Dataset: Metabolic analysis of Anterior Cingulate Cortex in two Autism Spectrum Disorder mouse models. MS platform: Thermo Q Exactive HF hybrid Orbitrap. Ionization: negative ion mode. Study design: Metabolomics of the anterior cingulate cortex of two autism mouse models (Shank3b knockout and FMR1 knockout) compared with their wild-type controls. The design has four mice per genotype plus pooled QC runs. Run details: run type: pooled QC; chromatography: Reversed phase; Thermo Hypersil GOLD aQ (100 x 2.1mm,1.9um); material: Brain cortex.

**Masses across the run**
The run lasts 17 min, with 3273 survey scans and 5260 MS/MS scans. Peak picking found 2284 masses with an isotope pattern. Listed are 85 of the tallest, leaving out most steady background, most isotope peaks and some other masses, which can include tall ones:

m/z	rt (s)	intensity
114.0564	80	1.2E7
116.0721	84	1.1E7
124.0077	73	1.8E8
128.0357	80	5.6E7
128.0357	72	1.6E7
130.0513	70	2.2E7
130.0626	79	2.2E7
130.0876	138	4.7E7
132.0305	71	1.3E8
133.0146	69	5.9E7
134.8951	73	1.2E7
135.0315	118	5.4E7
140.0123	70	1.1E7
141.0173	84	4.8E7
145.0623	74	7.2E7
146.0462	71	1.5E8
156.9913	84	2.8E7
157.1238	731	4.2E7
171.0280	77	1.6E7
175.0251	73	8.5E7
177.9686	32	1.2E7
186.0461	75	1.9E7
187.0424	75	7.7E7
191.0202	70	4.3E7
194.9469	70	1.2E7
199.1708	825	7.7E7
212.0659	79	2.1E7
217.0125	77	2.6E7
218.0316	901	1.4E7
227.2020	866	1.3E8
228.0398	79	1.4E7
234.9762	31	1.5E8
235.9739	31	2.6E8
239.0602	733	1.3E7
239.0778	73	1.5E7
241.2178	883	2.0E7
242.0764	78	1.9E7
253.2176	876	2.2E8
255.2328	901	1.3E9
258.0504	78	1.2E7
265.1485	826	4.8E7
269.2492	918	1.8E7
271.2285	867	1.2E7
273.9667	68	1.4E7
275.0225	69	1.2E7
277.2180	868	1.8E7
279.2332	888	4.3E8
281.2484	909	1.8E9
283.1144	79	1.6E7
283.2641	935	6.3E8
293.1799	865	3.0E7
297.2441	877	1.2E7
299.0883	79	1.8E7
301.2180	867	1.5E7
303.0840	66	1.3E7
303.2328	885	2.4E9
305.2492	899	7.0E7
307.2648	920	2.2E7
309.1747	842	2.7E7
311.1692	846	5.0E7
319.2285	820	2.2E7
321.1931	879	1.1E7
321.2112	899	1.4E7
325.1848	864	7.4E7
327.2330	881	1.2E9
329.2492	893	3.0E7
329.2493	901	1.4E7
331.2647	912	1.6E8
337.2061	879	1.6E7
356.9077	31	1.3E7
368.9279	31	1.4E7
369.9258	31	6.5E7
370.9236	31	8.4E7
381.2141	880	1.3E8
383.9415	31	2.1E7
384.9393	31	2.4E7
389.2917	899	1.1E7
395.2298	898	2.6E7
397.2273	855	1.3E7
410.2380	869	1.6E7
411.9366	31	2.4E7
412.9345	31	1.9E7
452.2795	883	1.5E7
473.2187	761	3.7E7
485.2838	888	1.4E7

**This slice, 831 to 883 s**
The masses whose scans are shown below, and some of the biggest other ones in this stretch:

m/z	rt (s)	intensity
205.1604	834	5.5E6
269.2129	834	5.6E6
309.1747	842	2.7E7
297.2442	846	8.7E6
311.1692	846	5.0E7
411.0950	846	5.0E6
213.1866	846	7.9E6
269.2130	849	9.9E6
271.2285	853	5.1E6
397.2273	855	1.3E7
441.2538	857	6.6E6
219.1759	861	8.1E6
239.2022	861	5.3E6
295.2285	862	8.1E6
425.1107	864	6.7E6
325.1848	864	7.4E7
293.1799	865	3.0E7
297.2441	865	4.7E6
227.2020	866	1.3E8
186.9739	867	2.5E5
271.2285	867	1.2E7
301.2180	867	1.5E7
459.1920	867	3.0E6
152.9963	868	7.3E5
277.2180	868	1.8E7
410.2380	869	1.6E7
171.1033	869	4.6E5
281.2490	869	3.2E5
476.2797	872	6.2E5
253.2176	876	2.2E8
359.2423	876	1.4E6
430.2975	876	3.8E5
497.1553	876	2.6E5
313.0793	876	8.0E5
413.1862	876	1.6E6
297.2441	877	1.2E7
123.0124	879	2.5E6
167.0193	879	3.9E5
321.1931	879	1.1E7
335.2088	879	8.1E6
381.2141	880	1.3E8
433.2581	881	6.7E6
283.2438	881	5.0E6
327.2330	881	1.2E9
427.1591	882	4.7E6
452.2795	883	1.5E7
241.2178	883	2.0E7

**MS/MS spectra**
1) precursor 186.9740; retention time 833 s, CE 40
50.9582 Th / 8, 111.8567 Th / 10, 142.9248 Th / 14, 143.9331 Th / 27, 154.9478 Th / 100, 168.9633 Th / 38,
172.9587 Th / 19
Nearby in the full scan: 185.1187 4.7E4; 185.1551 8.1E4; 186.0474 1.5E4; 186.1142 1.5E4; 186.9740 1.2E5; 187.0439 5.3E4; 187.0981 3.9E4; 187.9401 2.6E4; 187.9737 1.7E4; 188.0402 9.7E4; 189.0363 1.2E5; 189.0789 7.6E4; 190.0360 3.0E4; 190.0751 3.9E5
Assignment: Neutral losses: H2O to 168.9633, CH4O to 154.9478. Ranked ion formulas (unconfirmed): C6H4ClN2OS- 0.76; C5H4N2O2PS- 0.11. Top candidate: [M-H]- of C6H5ClN2OS.

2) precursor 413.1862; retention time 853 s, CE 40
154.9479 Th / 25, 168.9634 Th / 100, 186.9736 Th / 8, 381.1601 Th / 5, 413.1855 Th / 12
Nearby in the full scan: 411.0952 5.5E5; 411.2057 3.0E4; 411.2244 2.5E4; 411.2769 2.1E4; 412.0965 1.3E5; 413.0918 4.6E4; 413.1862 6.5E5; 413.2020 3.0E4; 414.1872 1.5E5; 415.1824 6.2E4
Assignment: Ranked ion formulas (unconfirmed): C17H33O9S- 0.17.

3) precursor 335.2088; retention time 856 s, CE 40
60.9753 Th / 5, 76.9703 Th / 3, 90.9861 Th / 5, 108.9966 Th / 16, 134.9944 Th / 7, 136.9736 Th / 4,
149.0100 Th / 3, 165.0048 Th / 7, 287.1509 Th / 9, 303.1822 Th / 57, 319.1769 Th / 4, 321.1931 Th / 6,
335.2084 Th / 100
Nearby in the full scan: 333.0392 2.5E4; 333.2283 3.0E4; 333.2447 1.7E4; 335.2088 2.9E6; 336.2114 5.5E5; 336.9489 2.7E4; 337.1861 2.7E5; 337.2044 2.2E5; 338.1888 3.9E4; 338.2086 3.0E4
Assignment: Neutral losses: CH4O to 303.1822. Ranked ion formulas (unconfirmed): C16H31O7- 0.85. Top candidate: [M-H]- of C16H32O7. Under C16H31O7-: assigned product ions: 321.1931 C15H29O7-, 319.1769 C15H27O7-, 303.1822 C15H27O6-, 287.1509 C14H23O6-, 165.0048 C4H5O7-, 149.0100 C4H5O6-, 134.9944 C3H3O6-.

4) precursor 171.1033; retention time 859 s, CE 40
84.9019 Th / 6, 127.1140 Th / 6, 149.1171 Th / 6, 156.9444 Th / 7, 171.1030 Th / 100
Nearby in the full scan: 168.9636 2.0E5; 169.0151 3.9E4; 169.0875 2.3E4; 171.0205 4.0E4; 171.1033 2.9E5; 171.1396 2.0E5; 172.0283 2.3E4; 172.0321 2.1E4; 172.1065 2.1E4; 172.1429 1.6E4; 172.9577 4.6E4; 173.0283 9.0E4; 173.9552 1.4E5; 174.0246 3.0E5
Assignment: Composition C9H15O3-; not identified further. This scan alone may not settle the call.

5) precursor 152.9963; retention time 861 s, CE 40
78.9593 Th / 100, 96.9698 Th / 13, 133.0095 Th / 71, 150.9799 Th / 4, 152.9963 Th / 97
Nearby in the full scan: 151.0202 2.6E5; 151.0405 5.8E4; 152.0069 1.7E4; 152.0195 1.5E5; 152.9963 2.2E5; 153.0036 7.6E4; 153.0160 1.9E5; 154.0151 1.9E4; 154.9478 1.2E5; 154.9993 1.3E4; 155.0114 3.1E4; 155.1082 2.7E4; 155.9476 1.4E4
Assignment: Composition C3H6O5P-; not identified further.
Peak assignments:
- 78.9593 O3P-
- 96.9698 H2O4P-
- 152.9963 C3H6O5P- precursor

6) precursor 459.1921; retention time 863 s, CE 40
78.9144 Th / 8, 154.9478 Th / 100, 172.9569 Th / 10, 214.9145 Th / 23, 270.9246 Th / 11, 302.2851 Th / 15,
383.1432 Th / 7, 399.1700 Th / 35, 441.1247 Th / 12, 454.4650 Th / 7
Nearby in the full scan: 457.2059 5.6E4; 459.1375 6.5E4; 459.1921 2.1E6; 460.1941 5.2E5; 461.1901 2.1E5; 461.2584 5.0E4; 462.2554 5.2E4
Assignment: Neutral losses: C2H4O2 to 399.1700. Ranked ion formulas (unconfirmed): C22H36ClN2O2S2- 0.09.

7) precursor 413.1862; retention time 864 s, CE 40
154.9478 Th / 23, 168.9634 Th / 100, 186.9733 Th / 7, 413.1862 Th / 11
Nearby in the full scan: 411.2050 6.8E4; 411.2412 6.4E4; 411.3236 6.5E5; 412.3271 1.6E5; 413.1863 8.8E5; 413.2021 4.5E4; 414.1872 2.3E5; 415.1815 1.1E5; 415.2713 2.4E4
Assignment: Ranked ion formulas (unconfirmed): C17H33O9S- 0.21.

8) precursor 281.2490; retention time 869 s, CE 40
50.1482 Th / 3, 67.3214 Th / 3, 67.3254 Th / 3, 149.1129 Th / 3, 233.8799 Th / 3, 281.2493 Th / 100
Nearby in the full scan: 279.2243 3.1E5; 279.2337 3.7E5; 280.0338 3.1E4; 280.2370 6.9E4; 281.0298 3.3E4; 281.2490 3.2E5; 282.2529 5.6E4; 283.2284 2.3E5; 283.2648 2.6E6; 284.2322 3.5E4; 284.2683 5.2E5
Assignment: Composition C18H33O2-; not identified further. May be an in-source fragment.

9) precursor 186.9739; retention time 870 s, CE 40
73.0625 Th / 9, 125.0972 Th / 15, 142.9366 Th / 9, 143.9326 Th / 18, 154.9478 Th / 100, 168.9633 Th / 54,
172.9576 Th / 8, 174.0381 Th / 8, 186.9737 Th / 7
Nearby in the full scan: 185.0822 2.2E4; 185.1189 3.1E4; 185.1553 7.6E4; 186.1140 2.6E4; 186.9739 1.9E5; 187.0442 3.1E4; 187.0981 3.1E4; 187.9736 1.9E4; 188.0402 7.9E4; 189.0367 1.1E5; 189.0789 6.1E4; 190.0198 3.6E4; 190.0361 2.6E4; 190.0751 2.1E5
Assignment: Likely inorganic or metal-containing ion.

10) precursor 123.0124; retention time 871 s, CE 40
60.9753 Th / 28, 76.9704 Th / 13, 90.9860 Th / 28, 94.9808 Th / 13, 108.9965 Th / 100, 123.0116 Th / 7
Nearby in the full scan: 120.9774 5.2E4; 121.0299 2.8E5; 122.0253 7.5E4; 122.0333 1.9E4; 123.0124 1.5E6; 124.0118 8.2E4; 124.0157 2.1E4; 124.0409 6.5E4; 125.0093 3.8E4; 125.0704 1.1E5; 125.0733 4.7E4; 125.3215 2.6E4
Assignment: Ion formula probably C3H7O3S-.
Peak assignments:
- 60.9753 CHOS-
- 76.9704 CHO2S-
- 90.9860 C2H3O2S-
- 94.9808 CH3O3S-
- 108.9965 C2H5O3S-
- 123.0116 C3H7O3S- precursor

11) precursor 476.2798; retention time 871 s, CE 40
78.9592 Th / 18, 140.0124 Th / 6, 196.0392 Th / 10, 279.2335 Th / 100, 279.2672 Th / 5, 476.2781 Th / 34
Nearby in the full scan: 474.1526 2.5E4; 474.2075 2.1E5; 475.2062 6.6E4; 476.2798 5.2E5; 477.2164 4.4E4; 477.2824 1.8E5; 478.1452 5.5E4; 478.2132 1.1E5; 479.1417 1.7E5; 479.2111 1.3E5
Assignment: Level 3: LPE 18:2 | C23H44NO7P | [M-H]-. The chain is known only by its carbons and double bonds.
Peak assignments:
- 78.9592 O3P-
- 140.0124 C2H7NO4P-
- 196.0392 C5H11NO5P-
- 279.2335 C18H31O2-
- 476.2781 C23H43NO7P- precursor

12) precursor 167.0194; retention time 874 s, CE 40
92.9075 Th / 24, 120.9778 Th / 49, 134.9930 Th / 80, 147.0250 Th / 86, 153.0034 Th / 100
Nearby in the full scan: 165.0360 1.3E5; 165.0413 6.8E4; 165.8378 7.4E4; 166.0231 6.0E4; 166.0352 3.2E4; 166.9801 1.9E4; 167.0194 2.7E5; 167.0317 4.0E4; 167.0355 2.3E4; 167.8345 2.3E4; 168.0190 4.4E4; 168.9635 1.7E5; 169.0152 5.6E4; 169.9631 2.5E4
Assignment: Neutral losses: CH4O to 134.9930, C2H6O to 120.9778.

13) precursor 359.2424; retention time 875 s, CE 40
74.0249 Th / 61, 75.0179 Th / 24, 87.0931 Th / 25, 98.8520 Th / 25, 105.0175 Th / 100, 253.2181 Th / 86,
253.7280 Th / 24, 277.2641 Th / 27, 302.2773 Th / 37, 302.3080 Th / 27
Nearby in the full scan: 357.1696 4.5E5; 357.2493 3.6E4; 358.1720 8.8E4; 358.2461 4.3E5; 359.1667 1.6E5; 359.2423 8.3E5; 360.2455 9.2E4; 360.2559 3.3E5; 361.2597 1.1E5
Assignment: Unknown.

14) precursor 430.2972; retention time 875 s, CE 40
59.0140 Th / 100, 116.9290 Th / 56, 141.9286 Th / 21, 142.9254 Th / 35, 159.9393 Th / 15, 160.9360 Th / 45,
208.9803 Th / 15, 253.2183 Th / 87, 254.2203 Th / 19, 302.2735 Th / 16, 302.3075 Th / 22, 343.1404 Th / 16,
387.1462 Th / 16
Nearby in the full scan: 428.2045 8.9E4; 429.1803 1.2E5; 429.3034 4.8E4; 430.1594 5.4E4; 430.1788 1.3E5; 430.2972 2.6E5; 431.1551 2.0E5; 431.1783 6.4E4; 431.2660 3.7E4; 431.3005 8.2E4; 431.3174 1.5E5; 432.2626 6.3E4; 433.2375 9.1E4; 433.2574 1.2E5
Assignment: Ion formula probably C26H40NO4-. Much of the strong signal is not assigned to this ion.

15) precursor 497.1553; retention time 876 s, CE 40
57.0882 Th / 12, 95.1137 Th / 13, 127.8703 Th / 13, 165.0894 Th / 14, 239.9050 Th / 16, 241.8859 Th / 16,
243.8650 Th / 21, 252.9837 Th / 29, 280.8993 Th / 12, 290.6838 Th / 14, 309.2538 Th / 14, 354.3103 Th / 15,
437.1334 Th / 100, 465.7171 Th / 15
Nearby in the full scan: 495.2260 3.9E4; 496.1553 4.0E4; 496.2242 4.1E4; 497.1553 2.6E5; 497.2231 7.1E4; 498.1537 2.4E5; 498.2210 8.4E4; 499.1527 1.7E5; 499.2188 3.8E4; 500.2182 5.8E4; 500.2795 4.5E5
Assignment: Neutral losses: C2H4O2 to 437.1334.

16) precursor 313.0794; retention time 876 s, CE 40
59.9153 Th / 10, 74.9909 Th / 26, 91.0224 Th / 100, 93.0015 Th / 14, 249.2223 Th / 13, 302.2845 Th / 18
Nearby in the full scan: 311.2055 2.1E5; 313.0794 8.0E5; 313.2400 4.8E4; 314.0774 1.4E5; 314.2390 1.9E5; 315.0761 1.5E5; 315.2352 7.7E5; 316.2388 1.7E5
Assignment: Ranked ion formulas (unconfirmed): C11H21O6S2- 0.66. Top candidate: [M-H]- of C11H22O6S2. Under C11H21O6S2-: fragments: 93.0015 C2H5O2S-, 91.0224 C3H7OS-, 74.9909 C2H3OS-.

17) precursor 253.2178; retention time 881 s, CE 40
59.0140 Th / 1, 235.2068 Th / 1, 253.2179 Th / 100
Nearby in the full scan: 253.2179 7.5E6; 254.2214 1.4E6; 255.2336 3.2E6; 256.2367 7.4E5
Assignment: Composition C16H29O2-; not identified further. May be an in-source fragment.
Peak assignments:
- 59.0140 C2H3O2-
- 235.2068 C16H27O-
- 253.2179 C16H29O2- precursor

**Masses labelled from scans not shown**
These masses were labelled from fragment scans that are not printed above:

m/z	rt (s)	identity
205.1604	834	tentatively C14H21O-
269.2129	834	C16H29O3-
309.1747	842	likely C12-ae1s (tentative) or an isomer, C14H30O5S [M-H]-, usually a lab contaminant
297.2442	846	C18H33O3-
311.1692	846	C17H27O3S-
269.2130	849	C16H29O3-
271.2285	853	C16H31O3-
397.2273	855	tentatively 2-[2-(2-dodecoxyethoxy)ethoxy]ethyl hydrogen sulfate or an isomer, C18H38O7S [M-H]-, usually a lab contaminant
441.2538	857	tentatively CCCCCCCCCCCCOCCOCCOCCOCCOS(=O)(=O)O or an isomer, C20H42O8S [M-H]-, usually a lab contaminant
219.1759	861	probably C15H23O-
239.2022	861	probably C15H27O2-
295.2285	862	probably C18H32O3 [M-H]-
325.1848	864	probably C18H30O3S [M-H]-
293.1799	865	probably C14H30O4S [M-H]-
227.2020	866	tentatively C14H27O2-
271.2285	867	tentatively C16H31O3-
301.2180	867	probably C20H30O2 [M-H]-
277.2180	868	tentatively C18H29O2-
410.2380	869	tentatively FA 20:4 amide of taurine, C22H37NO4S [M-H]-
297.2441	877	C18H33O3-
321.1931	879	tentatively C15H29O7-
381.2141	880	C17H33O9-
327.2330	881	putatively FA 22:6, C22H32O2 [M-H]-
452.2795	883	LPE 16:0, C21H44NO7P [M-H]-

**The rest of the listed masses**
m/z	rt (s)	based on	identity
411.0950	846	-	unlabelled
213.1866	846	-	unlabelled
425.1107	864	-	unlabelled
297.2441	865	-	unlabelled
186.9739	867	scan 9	probably an inorganic or metal-containing ion
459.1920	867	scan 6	unlabelled
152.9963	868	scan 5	C3H6O5P-
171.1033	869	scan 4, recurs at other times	probably C9H15O3- (perhaps background, or a peak's tail)
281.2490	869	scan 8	probably C18H33O2-
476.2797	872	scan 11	LPE 18:2, C23H44NO7P [M-H]-
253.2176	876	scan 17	probably C16H29O2-
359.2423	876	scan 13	unlabelled
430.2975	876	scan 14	tentatively C26H40NO4- (the spectrum may be mixed)
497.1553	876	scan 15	unlabelled
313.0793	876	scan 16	unlabelled
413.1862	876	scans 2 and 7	unlabelled
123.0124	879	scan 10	tentatively C3H7O3S-
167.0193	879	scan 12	unlabelled
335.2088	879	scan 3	unlabelled
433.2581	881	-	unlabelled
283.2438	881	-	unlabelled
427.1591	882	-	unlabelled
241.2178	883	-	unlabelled